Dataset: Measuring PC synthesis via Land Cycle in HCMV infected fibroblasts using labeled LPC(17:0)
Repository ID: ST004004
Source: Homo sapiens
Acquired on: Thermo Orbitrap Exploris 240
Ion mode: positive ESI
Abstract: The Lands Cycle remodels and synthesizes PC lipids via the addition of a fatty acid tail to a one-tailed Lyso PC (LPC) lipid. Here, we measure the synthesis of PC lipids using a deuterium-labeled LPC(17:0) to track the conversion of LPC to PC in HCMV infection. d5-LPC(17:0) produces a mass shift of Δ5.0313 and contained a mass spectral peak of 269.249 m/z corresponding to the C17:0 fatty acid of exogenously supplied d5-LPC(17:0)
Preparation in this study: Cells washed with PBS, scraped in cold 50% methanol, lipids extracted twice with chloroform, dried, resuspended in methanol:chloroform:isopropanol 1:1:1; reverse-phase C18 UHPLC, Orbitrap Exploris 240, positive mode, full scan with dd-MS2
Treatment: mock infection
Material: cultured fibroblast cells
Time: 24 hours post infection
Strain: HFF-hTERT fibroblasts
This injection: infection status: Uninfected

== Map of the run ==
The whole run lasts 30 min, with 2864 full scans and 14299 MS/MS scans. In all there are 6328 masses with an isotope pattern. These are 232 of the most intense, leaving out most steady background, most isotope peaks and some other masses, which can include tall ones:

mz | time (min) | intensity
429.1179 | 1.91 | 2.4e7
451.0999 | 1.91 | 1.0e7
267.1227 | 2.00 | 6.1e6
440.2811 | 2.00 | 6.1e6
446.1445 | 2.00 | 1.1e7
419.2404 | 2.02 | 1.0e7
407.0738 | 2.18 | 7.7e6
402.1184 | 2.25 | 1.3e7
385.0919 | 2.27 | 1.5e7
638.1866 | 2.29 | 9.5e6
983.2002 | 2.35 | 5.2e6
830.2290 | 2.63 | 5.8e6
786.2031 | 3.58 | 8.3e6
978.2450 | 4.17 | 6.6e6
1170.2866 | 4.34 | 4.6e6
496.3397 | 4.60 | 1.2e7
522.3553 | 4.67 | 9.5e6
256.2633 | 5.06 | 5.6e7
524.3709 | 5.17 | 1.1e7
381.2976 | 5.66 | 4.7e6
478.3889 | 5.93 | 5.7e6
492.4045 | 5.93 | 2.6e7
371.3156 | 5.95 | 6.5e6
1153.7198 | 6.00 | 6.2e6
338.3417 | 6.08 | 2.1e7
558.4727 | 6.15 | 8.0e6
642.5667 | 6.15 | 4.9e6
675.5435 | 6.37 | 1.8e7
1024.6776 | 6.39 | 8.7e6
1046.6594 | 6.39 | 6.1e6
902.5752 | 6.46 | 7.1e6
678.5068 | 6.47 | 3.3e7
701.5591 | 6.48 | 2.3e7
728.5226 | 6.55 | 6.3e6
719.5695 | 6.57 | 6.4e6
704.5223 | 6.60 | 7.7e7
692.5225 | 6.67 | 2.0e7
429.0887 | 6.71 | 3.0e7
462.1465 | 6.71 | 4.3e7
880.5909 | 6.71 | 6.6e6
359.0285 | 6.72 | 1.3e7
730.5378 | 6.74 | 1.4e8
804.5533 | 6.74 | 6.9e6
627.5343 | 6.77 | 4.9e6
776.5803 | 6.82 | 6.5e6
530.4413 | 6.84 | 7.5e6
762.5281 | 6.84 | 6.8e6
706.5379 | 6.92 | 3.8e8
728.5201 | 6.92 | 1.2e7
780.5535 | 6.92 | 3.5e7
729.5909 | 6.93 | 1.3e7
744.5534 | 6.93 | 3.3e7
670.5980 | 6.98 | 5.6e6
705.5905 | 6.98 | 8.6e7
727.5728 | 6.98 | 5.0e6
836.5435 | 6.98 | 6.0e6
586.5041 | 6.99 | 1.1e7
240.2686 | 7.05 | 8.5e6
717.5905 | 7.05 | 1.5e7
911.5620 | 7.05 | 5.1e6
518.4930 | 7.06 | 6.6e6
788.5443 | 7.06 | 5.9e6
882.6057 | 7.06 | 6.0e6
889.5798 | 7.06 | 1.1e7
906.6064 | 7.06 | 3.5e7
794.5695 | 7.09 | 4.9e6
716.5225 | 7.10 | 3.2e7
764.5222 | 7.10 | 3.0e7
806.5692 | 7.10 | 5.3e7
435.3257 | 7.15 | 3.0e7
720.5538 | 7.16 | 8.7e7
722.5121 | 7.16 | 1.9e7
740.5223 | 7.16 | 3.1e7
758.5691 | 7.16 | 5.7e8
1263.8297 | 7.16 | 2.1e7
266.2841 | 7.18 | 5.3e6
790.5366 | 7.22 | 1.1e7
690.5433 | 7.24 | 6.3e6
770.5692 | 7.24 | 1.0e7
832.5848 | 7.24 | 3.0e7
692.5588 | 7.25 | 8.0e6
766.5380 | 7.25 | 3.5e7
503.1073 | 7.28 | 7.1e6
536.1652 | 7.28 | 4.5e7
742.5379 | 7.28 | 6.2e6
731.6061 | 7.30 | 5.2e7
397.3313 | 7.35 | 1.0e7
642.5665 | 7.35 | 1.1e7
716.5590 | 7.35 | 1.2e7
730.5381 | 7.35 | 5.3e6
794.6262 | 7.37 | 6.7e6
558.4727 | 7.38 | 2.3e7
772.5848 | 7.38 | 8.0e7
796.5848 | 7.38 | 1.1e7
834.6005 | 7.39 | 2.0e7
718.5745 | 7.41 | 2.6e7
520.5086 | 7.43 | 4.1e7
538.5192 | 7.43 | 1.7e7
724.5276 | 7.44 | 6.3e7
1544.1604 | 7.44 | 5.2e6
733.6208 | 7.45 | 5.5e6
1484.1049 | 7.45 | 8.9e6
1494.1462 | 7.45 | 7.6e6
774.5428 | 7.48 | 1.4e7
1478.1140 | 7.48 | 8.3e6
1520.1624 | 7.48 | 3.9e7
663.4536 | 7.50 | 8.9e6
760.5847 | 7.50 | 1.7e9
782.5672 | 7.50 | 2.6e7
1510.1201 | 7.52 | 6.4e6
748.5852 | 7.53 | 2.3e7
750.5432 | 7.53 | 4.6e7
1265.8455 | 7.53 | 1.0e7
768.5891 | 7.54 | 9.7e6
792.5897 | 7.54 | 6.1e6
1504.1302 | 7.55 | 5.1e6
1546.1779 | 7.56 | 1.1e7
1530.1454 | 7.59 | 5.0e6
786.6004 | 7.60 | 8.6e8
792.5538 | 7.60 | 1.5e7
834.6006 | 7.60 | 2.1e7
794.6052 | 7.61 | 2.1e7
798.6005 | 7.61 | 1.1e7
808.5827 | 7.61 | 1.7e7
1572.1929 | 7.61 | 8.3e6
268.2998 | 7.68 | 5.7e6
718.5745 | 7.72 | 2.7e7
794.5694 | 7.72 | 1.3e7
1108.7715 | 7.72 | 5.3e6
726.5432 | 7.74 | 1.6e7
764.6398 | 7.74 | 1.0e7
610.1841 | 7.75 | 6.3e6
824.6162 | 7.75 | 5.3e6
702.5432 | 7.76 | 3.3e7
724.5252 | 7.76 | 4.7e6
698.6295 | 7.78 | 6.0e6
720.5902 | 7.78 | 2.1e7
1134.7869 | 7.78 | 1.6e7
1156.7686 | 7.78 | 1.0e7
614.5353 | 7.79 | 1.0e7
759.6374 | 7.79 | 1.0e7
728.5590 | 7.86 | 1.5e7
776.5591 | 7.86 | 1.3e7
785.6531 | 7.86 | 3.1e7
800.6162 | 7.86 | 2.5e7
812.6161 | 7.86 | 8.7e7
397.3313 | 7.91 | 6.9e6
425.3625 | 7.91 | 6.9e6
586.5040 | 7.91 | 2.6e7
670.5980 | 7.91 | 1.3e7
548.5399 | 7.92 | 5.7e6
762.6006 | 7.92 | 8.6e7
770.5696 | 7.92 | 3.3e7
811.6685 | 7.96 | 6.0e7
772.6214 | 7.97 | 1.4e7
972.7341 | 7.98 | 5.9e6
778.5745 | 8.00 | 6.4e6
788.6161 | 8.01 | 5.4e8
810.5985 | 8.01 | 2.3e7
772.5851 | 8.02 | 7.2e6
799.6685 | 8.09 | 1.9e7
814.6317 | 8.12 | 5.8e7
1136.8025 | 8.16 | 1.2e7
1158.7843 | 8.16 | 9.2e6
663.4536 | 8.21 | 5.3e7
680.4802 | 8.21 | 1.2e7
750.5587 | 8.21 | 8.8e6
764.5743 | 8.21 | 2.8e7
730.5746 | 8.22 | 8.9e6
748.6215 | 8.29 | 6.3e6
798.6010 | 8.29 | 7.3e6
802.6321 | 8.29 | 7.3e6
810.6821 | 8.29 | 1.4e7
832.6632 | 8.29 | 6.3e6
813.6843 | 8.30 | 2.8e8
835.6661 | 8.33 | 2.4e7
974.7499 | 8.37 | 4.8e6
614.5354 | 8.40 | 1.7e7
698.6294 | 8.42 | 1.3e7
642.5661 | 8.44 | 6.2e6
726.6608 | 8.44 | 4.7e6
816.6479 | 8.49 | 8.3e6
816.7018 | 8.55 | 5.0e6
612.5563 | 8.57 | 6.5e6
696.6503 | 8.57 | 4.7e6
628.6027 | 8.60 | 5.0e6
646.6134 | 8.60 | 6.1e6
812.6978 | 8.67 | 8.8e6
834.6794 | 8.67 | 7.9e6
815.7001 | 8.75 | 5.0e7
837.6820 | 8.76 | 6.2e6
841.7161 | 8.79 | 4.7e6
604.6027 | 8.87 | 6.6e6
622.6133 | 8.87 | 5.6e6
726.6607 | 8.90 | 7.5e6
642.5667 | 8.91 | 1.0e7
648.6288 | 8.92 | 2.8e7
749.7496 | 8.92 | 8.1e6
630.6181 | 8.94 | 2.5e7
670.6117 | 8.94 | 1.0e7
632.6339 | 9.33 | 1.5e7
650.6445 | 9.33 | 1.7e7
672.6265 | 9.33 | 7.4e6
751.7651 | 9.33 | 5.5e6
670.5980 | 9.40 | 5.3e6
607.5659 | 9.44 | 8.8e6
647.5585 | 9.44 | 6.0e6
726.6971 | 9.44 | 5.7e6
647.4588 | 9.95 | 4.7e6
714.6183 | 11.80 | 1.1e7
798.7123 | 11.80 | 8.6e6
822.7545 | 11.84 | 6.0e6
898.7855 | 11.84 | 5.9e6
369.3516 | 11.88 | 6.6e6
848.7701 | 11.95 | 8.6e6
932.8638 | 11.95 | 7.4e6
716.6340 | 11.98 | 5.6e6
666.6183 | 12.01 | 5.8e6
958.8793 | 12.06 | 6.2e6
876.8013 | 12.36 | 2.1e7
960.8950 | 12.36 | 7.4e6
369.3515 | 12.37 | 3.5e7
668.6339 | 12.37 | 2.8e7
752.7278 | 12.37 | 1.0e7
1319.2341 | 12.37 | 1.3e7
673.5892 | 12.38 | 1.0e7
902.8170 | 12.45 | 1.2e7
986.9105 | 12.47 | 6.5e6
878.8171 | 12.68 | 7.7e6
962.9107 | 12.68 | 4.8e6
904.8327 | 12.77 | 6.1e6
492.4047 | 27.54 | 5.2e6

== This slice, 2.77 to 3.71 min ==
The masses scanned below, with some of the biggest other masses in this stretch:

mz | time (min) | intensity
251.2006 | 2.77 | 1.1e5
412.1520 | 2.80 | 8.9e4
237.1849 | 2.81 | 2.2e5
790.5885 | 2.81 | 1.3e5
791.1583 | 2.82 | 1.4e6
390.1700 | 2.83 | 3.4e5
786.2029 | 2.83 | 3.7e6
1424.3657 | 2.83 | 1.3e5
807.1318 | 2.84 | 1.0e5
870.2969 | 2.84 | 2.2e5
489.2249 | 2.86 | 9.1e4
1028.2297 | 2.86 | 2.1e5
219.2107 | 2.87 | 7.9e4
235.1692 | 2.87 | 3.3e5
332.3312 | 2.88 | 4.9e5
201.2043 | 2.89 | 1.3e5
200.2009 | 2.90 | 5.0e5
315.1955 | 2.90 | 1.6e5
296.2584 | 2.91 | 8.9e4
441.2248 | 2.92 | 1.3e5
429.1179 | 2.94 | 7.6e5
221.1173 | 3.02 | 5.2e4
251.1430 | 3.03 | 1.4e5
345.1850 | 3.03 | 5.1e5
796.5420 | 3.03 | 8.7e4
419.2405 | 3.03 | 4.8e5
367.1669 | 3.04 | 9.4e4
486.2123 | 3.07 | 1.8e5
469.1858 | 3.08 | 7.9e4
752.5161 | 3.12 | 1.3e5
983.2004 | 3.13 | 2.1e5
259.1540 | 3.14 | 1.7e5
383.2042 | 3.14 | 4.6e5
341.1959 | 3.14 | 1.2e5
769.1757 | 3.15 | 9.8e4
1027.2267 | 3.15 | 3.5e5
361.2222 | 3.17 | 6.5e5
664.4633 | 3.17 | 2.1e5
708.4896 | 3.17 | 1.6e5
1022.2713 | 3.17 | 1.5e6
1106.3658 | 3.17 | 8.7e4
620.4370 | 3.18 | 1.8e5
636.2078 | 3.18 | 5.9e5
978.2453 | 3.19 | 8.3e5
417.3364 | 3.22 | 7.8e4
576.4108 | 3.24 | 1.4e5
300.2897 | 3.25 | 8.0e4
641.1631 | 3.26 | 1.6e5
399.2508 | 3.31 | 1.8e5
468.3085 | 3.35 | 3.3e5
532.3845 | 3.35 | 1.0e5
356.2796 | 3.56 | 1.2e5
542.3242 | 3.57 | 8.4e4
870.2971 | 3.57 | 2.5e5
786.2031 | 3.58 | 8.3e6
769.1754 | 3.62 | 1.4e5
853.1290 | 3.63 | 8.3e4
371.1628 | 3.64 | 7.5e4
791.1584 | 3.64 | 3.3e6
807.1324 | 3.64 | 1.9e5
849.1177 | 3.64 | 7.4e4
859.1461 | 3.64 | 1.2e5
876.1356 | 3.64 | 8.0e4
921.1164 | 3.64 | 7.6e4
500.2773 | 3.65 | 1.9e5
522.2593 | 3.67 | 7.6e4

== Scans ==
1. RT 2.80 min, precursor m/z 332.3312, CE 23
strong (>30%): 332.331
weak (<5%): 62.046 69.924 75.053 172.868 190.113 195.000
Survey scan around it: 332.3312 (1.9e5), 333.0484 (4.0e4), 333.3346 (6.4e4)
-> Ion formula C23H42N+; adduct and structure open. A better scan would help confirm this.

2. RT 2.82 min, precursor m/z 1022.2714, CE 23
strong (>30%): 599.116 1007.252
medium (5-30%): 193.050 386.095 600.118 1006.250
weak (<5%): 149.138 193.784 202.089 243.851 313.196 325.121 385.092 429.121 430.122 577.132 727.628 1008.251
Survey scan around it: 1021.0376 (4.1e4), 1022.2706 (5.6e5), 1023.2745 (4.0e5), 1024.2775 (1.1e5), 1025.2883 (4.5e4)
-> Ion formula probably C52H48NO21+. This ion alone may not settle the call.

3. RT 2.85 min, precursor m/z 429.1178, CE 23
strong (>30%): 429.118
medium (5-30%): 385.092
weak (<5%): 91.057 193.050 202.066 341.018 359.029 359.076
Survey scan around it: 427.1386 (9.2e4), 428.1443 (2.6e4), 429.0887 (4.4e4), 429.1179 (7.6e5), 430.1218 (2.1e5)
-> Likely siloxane background ion. (p = 0.95)

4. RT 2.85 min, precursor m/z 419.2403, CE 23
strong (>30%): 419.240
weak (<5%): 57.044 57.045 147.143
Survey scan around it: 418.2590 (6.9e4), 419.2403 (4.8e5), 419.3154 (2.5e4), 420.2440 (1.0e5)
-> Ion formula probably C22H36NaO6+. This ion alone may not settle the call.

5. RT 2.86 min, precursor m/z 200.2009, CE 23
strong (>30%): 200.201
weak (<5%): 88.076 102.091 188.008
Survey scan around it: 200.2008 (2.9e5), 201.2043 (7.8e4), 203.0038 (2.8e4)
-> Ion C12H26NO+, likely [M+H]+ of C12H25NO; structure open. (p = 0.99).
Peak formulas, by exact mass:
- m/z 200.201 precursor
- m/z 102.091 C5H12NO+ (C7H14 lost)
- m/z 88.076 C4H10NO+
Candidates for C12H25NO [M+H]+, with the chance of each:
- Dodecanamide, CCCCCCCCCCCC(N)=O (20%)
- N,N-Dimethyldecanamide, CCCCCCCCCC(=O)N(C)C (6%)
- not listed (74%)

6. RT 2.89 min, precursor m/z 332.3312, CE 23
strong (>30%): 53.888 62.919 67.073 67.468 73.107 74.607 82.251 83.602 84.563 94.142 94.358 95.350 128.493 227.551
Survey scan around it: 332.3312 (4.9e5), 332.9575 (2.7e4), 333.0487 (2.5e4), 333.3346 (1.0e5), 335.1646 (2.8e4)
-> Ion formula probably C23H42N+. Much of the strong signal is not assigned to this ion.

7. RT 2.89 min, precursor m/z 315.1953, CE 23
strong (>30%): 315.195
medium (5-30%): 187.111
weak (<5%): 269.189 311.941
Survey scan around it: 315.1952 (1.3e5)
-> Likely CC(C)c1ccc2c(c1)C(=O)CC1C(C)(C(=O)O)CCCC21C or a close isomer (C20H26O3, [M+H]+). (p = 0.72).
Peak formulas, by exact mass:
- m/z 315.195 precursor
- m/z 269.189 C19H25O+ (CH2O2 lost)
- m/z 187.111 C13H15O+
Candidates for C20H26O3 [M+H]+, with the chance of each:
- CC(C)c1ccc2c(c1)C(=O)CC1C(C)(C(=O)O)CCCC21C (22%)
- CCc1c(C)ccc2c1C(=O)CC1C(C)(C(=O)O)CCCC21C (5%)
- not listed (73%)

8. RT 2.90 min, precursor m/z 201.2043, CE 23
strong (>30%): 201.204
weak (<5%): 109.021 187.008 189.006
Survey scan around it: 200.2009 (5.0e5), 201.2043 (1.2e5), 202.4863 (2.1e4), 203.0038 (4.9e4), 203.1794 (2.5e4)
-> Ion formula probably C12H26NO+. The selected precursor is its M+1 isotope peak.

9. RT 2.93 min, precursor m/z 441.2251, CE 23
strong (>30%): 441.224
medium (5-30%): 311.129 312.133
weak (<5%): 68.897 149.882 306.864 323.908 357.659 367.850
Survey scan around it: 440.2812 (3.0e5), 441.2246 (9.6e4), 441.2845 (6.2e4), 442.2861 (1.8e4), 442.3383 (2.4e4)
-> Ion formula probably C24H34NaO6+. A better scan would help confirm this.

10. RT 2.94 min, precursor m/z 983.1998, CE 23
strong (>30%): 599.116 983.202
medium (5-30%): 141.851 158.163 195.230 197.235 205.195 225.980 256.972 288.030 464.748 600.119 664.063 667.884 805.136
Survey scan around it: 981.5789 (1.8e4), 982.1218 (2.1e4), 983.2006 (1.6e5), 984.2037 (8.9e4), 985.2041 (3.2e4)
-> Ion formula C50H40NaO20+; adduct and structure open. This ion alone may not settle the call.

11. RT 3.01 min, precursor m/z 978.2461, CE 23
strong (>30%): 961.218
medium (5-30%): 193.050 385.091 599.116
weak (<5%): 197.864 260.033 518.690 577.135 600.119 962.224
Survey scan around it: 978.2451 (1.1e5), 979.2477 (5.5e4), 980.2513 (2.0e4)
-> Likely O=C1OCCOC(=O)c2ccc(cc2)C(=O)OCCOC(=O)c2ccc(cc2)C(=O)OCCOC(=O)c2ccc(cc2)C(=O)OCCOC(=O)c2ccc(cc2)C(=O)OCCOC(=O)c2ccc1cc2 (C50H40O20, [M+NH4]+). (p = 0.79).
Peak formulas, by exact mass:
- m/z 961.218 C50H41O20+ (NH3 lost)
- m/z 385.091 C20H17O8+
- m/z 193.050 C10H9O4+
Candidates for C50H40O20 [M+NH4]+, with the chance of each:
- O=C1OCCOC(=O)c2ccc(cc2)C(=O)OCCOC(=O)c2ccc(cc2)C(=O)OCCOC(=O)c2ccc(cc2)C(=O)OCCOC(=O)c2ccc(cc2)C(=O)OCCOC(=O)c2ccc1cc2 (79%)
- not listed (21%)

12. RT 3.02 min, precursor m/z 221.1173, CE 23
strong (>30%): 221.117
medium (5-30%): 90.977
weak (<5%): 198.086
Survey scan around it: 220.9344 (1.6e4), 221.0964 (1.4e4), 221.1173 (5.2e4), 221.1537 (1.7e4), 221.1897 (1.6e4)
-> Ion formula probably C13H17O3+. A better scan would help confirm this. The spectrum may be mixed.

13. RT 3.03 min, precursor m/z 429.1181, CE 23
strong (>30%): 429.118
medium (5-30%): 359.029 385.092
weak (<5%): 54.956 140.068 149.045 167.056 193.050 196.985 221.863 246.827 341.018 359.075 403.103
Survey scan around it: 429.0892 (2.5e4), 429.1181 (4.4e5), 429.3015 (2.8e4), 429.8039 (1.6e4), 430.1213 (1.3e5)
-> Likely siloxane background ion. (p = 0.95)

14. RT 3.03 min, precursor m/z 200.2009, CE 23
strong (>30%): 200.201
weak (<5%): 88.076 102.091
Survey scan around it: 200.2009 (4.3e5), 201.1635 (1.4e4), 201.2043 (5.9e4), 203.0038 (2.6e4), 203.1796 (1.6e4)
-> [M+H]+ of C12H25NO; a weak lead is Dodecanamide, CCCCCCCCCCCC(N)=O or something close to it. (p = 0.60).
Peak formulas, by exact mass:
- m/z 200.201 precursor
- m/z 102.091 C5H12NO+ (C7H14 lost)
- m/z 88.076 C4H10NO+

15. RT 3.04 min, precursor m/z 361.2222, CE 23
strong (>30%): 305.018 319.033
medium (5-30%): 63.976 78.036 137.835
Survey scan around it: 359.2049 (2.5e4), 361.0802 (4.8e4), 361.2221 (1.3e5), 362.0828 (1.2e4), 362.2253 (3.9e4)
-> Ion formula probably C18H33O7+. A better scan would help confirm this. Much of the strong signal is not assigned to this ion.

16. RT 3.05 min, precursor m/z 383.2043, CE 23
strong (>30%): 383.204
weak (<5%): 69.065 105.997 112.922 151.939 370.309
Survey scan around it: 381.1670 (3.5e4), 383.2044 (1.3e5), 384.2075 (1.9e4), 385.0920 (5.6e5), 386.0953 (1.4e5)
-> Ion formula probably C18H32NaO7+. A better scan would help confirm this.

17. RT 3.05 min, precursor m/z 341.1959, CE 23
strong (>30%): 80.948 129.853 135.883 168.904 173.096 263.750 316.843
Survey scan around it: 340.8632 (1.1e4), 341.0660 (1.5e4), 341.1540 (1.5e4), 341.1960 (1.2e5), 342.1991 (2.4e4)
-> Ion formula probably C18H29O6+. This ion alone may not settle the call.

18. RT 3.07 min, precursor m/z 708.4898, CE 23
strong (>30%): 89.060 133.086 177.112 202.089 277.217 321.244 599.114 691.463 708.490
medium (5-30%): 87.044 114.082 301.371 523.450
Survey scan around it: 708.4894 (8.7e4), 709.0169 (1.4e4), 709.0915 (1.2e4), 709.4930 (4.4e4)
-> Ion C36H70NO12+, likely [M+NH4]+ of C36H66O12; structure open. (p = 0.85).
Peak formulas, by exact mass:
- m/z 708.490 precursor
- m/z 691.463 C36H67O12+ (NH3 lost)
- m/z 277.217 C18H29O2+
- m/z 177.112 C8H17O4+
- m/z 133.086 C6H13O3+
- m/z 89.060 C4H9O2+
- m/z 87.044 C4H7O2+
Candidates for C36H66O12 [M+NH4]+, with the chance of each:
- Octoxynol-11, CC(C)(C)CC(C)(C)c1ccc(OCCOCCOCCOCCOCCOCCOCCOCCOCCOCCOCCO)cc1 (43%)
- CCCCCCCCc1ccc(OCCOCCOCCOCCOCCOCCOCCOCCOCCOCCOCCO)cc1 (29%)
- not listed (28%)

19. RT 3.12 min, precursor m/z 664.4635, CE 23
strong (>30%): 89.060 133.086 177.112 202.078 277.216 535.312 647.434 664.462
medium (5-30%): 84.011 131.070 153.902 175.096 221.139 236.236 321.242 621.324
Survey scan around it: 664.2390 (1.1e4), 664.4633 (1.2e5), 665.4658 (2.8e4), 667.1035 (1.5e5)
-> Ion C34H66NO11+, likely [M+NH4]+ of C34H62O11; structure open. (p = 0.93). Class: Benzene and substituted derivatives.
Peak formulas, by exact mass:
- m/z 664.462 precursor
- m/z 535.312 C26H47O11+
- m/z 321.242 C20H33O3+
- m/z 277.216 C18H29O2+
- m/z 221.139 C10H21O5+
- m/z 202.078 C16H10+•
- m/z 177.112 C8H17O4+
- m/z 175.096 C8H15O4+
- m/z 133.086 C6H13O3+
- m/z 131.070 C6H11O3+
- m/z 89.060 C4H9O2+
Candidates for C34H62O11 [M+NH4]+, with the chance of each:
- Oxtoxynol-10, CC(C)(C)CC(C)(C)c1ccc(OCCOCCOCCOCCOCCOCCOCCOCCOCCOCCO)cc1 (50%)
- CCCCCC(C)(C)c1ccc(OCCOCCOCCOCCOCCOCCOCCOCCOCCOCCO)cc1 (4%)
- not listed (46%)

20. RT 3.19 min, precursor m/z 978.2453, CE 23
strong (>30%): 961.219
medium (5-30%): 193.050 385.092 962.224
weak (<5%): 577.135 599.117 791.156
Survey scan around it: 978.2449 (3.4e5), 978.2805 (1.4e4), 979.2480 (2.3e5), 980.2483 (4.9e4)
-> Likely O=C1OCCOC(=O)c2ccc(cc2)C(=O)OCCOC(=O)c2ccc(cc2)C(=O)OCCOC(=O)c2ccc(cc2)C(=O)OCCOC(=O)c2ccc(cc2)C(=O)OCCOC(=O)c2ccc1cc2 (C50H40O20, [M+NH4]+). (p = 0.80).
Peak formulas, by exact mass:
- m/z 961.219 C50H41O20+ (NH3 lost)
- m/z 385.092 C20H17O8+
- m/z 193.050 C10H9O4+
Candidates for C50H40O20 [M+NH4]+, with the chance of each:
- O=C1OCCOC(=O)c2ccc(cc2)C(=O)OCCOC(=O)c2ccc(cc2)C(=O)OCCOC(=O)c2ccc(cc2)C(=O)OCCOC(=O)c2ccc(cc2)C(=O)OCCOC(=O)c2ccc1cc2 (80%)
- not listed (20%)

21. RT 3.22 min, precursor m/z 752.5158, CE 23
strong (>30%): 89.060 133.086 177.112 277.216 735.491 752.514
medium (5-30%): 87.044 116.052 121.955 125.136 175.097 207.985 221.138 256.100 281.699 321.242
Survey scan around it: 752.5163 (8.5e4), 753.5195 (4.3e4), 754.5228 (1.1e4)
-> [M+NH4]+ of C38H70O13; a weak lead is CC(C)(C)CC(C)(C)c1ccc(OCCOCCOCCOCCOCCOCCOCCOCCOCCOCCOCCOCCO)cc1 or something close to it. (p = 0.50).
Peak formulas, by exact mass:
- m/z 752.514 precursor
- m/z 735.491 C38H71O13+ (NH3 lost)
- m/z 321.242 C20H33O3+
- m/z 277.216 C18H29O2+
- m/z 221.138 C10H21O5+
- m/z 207.985 C5H4O9+•
- m/z 177.112 C8H17O4+
- m/z 175.097 C8H15O4+
- m/z 133.086 C6H13O3+
- m/z 89.060 C4H9O2+
- m/z 87.044 C4H7O2+
Candidates for C38H70O13 [M+NH4]+, with the chance of each:
- CC(C)(C)CC(C)(C)c1ccc(OCCOCCOCCOCCOCCOCCOCCOCCOCCOCCOCCOCCO)cc1 (43%)
- CCCCCCCCc1ccc(OCCOCCOCCOCCOCCOCCOCCOCCOCCOCCOCCOCCO)cc1 (32%)
- not listed (25%)

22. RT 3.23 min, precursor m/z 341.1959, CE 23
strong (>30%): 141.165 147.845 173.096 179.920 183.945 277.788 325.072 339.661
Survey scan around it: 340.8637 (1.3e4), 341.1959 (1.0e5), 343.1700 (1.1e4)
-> Ion formula probably C18H29O6+. This ion alone may not settle the call. Much of the strong signal is not assigned to this ion.

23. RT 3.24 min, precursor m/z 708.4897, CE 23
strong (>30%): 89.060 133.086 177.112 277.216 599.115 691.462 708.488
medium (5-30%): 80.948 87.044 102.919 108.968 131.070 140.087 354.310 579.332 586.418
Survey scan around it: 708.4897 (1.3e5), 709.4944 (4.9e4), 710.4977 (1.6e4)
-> Ion C36H70NO12+, likely [M+NH4]+ of C36H66O12; structure open. (p = 0.93).
Peak formulas, by exact mass:
- m/z 708.488 precursor
- m/z 691.462 C36H67O12+ (NH3 lost)
- m/z 277.216 C18H29O2+
- m/z 177.112 C8H17O4+
- m/z 133.086 C6H13O3+
- m/z 131.070 C6H11O3+
- m/z 89.060 C4H9O2+
- m/z 87.044 C4H7O2+
Candidates for C36H66O12 [M+NH4]+, with the chance of each:
- CCCCCCCCc1ccc(OCCOCCOCCOCCOCCOCCOCCOCCOCCOCCOCCO)cc1 (42%)
- Octoxynol-11, CC(C)(C)CC(C)(C)c1ccc(OCCOCCOCCOCCOCCOCCOCCOCCOCCOCCOCCO)cc1 (36%)
- not listed (22%)

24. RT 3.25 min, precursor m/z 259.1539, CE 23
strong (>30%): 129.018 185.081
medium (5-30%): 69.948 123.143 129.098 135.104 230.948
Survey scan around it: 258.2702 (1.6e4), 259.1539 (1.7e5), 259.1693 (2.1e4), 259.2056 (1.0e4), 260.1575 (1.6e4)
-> Ion formula probably C13H23O5+. (p = 0.81).
Peak formulas, by exact mass:
- m/z 185.081 C9H13O4+ (C4H10O lost)
- m/z 129.018 C5H5O4+

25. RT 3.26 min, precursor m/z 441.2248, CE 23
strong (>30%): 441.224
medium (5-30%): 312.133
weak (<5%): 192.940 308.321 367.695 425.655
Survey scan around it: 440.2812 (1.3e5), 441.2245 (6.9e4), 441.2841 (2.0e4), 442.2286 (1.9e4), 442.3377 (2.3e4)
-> Ion formula probably C24H34NaO6+.

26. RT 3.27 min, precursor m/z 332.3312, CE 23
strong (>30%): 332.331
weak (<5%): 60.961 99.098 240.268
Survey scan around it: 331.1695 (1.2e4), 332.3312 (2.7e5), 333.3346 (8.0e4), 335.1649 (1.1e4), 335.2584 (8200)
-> [M]+ of C23H42N; a weak lead is Benzyl-dimethyl-tetradecylammonium, CCCCCCCCCCCCCC[N+](C)(C)Cc1ccccc1 or something close to it.

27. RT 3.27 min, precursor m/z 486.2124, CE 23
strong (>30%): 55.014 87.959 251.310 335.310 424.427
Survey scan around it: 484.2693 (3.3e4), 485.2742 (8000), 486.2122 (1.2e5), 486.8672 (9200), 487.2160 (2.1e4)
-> Ion formula probably C26H32NO8+. This ion alone may not settle the call. Much of the strong signal is not assigned to this ion.

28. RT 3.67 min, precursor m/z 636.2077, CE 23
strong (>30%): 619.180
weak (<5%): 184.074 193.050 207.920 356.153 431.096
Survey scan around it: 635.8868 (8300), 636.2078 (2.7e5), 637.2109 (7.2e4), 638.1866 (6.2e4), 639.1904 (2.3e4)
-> Ion formula probably C33H34NO12+. A better scan would help confirm this. (p = 0.87).
Peak formulas, by exact mass:
- m/z 619.180 C33H31O12+ (NH3 lost)
- m/z 193.050 C10H9O4+

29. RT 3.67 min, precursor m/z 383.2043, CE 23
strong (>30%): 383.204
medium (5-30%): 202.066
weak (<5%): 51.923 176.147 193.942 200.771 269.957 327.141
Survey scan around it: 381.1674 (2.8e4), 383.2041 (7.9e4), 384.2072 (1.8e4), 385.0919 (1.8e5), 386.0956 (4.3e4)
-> Ion formula probably C18H32NaO7+. A better scan would help confirm this.

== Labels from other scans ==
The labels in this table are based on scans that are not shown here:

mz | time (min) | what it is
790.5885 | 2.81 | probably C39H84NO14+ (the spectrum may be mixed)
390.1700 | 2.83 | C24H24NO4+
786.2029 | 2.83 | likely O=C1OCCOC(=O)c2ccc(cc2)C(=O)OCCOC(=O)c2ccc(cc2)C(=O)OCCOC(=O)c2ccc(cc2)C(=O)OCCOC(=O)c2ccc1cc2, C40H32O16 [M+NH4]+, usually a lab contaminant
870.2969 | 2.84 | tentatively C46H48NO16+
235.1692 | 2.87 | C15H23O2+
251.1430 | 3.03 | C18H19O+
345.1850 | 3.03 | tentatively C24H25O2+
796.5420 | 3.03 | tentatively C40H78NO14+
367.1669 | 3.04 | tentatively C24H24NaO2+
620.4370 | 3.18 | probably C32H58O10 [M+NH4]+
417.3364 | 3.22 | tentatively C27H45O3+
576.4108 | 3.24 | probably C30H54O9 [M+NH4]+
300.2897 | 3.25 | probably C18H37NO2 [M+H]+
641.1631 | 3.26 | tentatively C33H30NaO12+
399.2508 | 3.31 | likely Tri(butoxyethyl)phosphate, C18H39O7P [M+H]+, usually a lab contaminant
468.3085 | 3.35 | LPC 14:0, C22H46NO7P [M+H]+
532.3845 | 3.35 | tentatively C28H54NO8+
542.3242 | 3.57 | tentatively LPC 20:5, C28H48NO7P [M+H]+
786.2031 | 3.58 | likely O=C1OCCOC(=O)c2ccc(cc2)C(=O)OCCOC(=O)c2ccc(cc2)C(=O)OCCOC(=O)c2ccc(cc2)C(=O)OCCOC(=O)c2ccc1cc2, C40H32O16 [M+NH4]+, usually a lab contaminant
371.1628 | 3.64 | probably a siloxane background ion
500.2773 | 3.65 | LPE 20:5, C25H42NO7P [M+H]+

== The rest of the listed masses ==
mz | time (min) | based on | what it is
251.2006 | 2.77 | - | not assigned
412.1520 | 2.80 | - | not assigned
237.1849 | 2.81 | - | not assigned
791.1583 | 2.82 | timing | probably [M+Na]+ of the molecule that gives 786.2029 (C40H32O16), usually a lab contaminant
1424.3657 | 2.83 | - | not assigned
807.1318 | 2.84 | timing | probably [M+K]+ of the molecule that gives 786.2029 (C40H32O16), usually a lab contaminant
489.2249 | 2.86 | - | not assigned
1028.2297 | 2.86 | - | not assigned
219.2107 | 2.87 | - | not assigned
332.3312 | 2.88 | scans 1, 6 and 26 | tentatively Benzyl-dimethyl-tetradecylammonium or an isomer, C23H42N [M]+, usually a lab contaminant
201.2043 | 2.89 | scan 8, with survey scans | probably an isotope peak of 200.2009
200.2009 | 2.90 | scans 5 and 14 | tentatively Dodecanamide or an isomer, C12H25NO [M+H]+, usually a lab contaminant
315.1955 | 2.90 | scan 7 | likely CC(C)c1ccc2c(c1)C(=O)CC1C(C)(C(=O)O)CCCC21C or an isomer, C20H26O3 [M+H]+
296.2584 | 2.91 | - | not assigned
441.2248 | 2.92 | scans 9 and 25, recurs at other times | tentatively C24H34NaO6+ (perhaps background, or a peak's tail)
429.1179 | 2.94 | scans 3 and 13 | probably a siloxane background ion
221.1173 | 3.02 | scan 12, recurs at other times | tentatively C13H17O3+ (the spectrum may be mixed) (perhaps background, or a peak's tail)
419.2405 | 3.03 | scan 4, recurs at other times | tentatively C22H36NaO6+ (perhaps background, or a peak's tail)
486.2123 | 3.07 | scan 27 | tentatively C26H32NO8+ (the spectrum may be mixed)
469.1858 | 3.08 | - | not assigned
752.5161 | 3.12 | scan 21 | tentatively CC(C)(C)CC(C)(C)c1ccc(OCCOCCOCCOCCOCCOCCOCCOCCOCCOCCOCCOCCO)cc1 or an isomer, C38H70O13 [M+NH4]+, usually a lab contaminant
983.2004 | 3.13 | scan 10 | probably C50H40NaO20+
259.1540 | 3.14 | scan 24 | tentatively C13H23O5+
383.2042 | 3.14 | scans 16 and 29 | tentatively C18H32NaO7+
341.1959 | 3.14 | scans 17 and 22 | tentatively C18H29O6+
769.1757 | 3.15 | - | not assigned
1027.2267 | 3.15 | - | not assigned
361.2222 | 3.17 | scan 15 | tentatively C18H33O7+ (the spectrum may be mixed)
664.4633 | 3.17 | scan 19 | probably C34H62O11 [M+NH4]+
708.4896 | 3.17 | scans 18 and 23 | probably C36H66O12 [M+NH4]+
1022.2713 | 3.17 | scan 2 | tentatively C52H48NO21+
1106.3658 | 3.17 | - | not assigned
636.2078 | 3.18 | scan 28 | tentatively C33H34NO12+
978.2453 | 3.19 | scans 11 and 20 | likely O=C1OCCOC(=O)c2ccc(cc2)C(=O)OCCOC(=O)c2ccc(cc2)C(=O)OCCOC(=O)c2ccc(cc2)C(=O)OCCOC(=O)c2ccc(cc2)C(=O)OCCOC(=O)c2ccc1cc2, C50H40O20 [M+NH4]+, usually a lab contaminant
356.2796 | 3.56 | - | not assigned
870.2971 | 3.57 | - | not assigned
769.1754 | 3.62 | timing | probably [M+H]+ of the molecule that gives 786.2031 (C40H32O16), usually a lab contaminant
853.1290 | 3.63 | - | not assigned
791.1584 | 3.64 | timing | probably [M+Na]+ of the molecule that gives 786.2031 (C40H32O16), usually a lab contaminant
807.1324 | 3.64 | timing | probably [M+K]+ of the molecule that gives 786.2031 (C40H32O16), usually a lab contaminant
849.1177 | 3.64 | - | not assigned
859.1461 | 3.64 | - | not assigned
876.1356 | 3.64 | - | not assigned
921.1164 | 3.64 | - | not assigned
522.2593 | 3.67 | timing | probably [M+Na]+ of the molecule that gives 500.2773 (LPE 20:5)

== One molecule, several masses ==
- At 2.83 min, 3 masses probably come from one molecule, likely O=C1OCCOC(=O)c2ccc(cc2)C(=O)OCCOC(=O)c2ccc(cc2)C(=O)OCCOC(=O)c2ccc(cc2)C(=O)OCCOC(=O)c2ccc1cc2 (C40H32O16), usually a lab contaminant: 786.2029 [M+NH4]+, 791.1583 [M+Na]+ and 807.1318 [M+K]+.
- At 3.58 min, 4 masses probably come from one molecule, likely O=C1OCCOC(=O)c2ccc(cc2)C(=O)OCCOC(=O)c2ccc(cc2)C(=O)OCCOC(=O)c2ccc(cc2)C(=O)OCCOC(=O)c2ccc1cc2 (C40H32O16), usually a lab contaminant: 786.2031 [M+NH4]+, 769.1754 [M+H]+, 791.1584 [M+Na]+ and 807.1324 [M+K]+.
- At 3.65 min, 2 masses probably come from one molecule, LPE 20:5 (C25H42NO7P): 500.2773 [M+H]+ and 522.2593 [M+Na]+.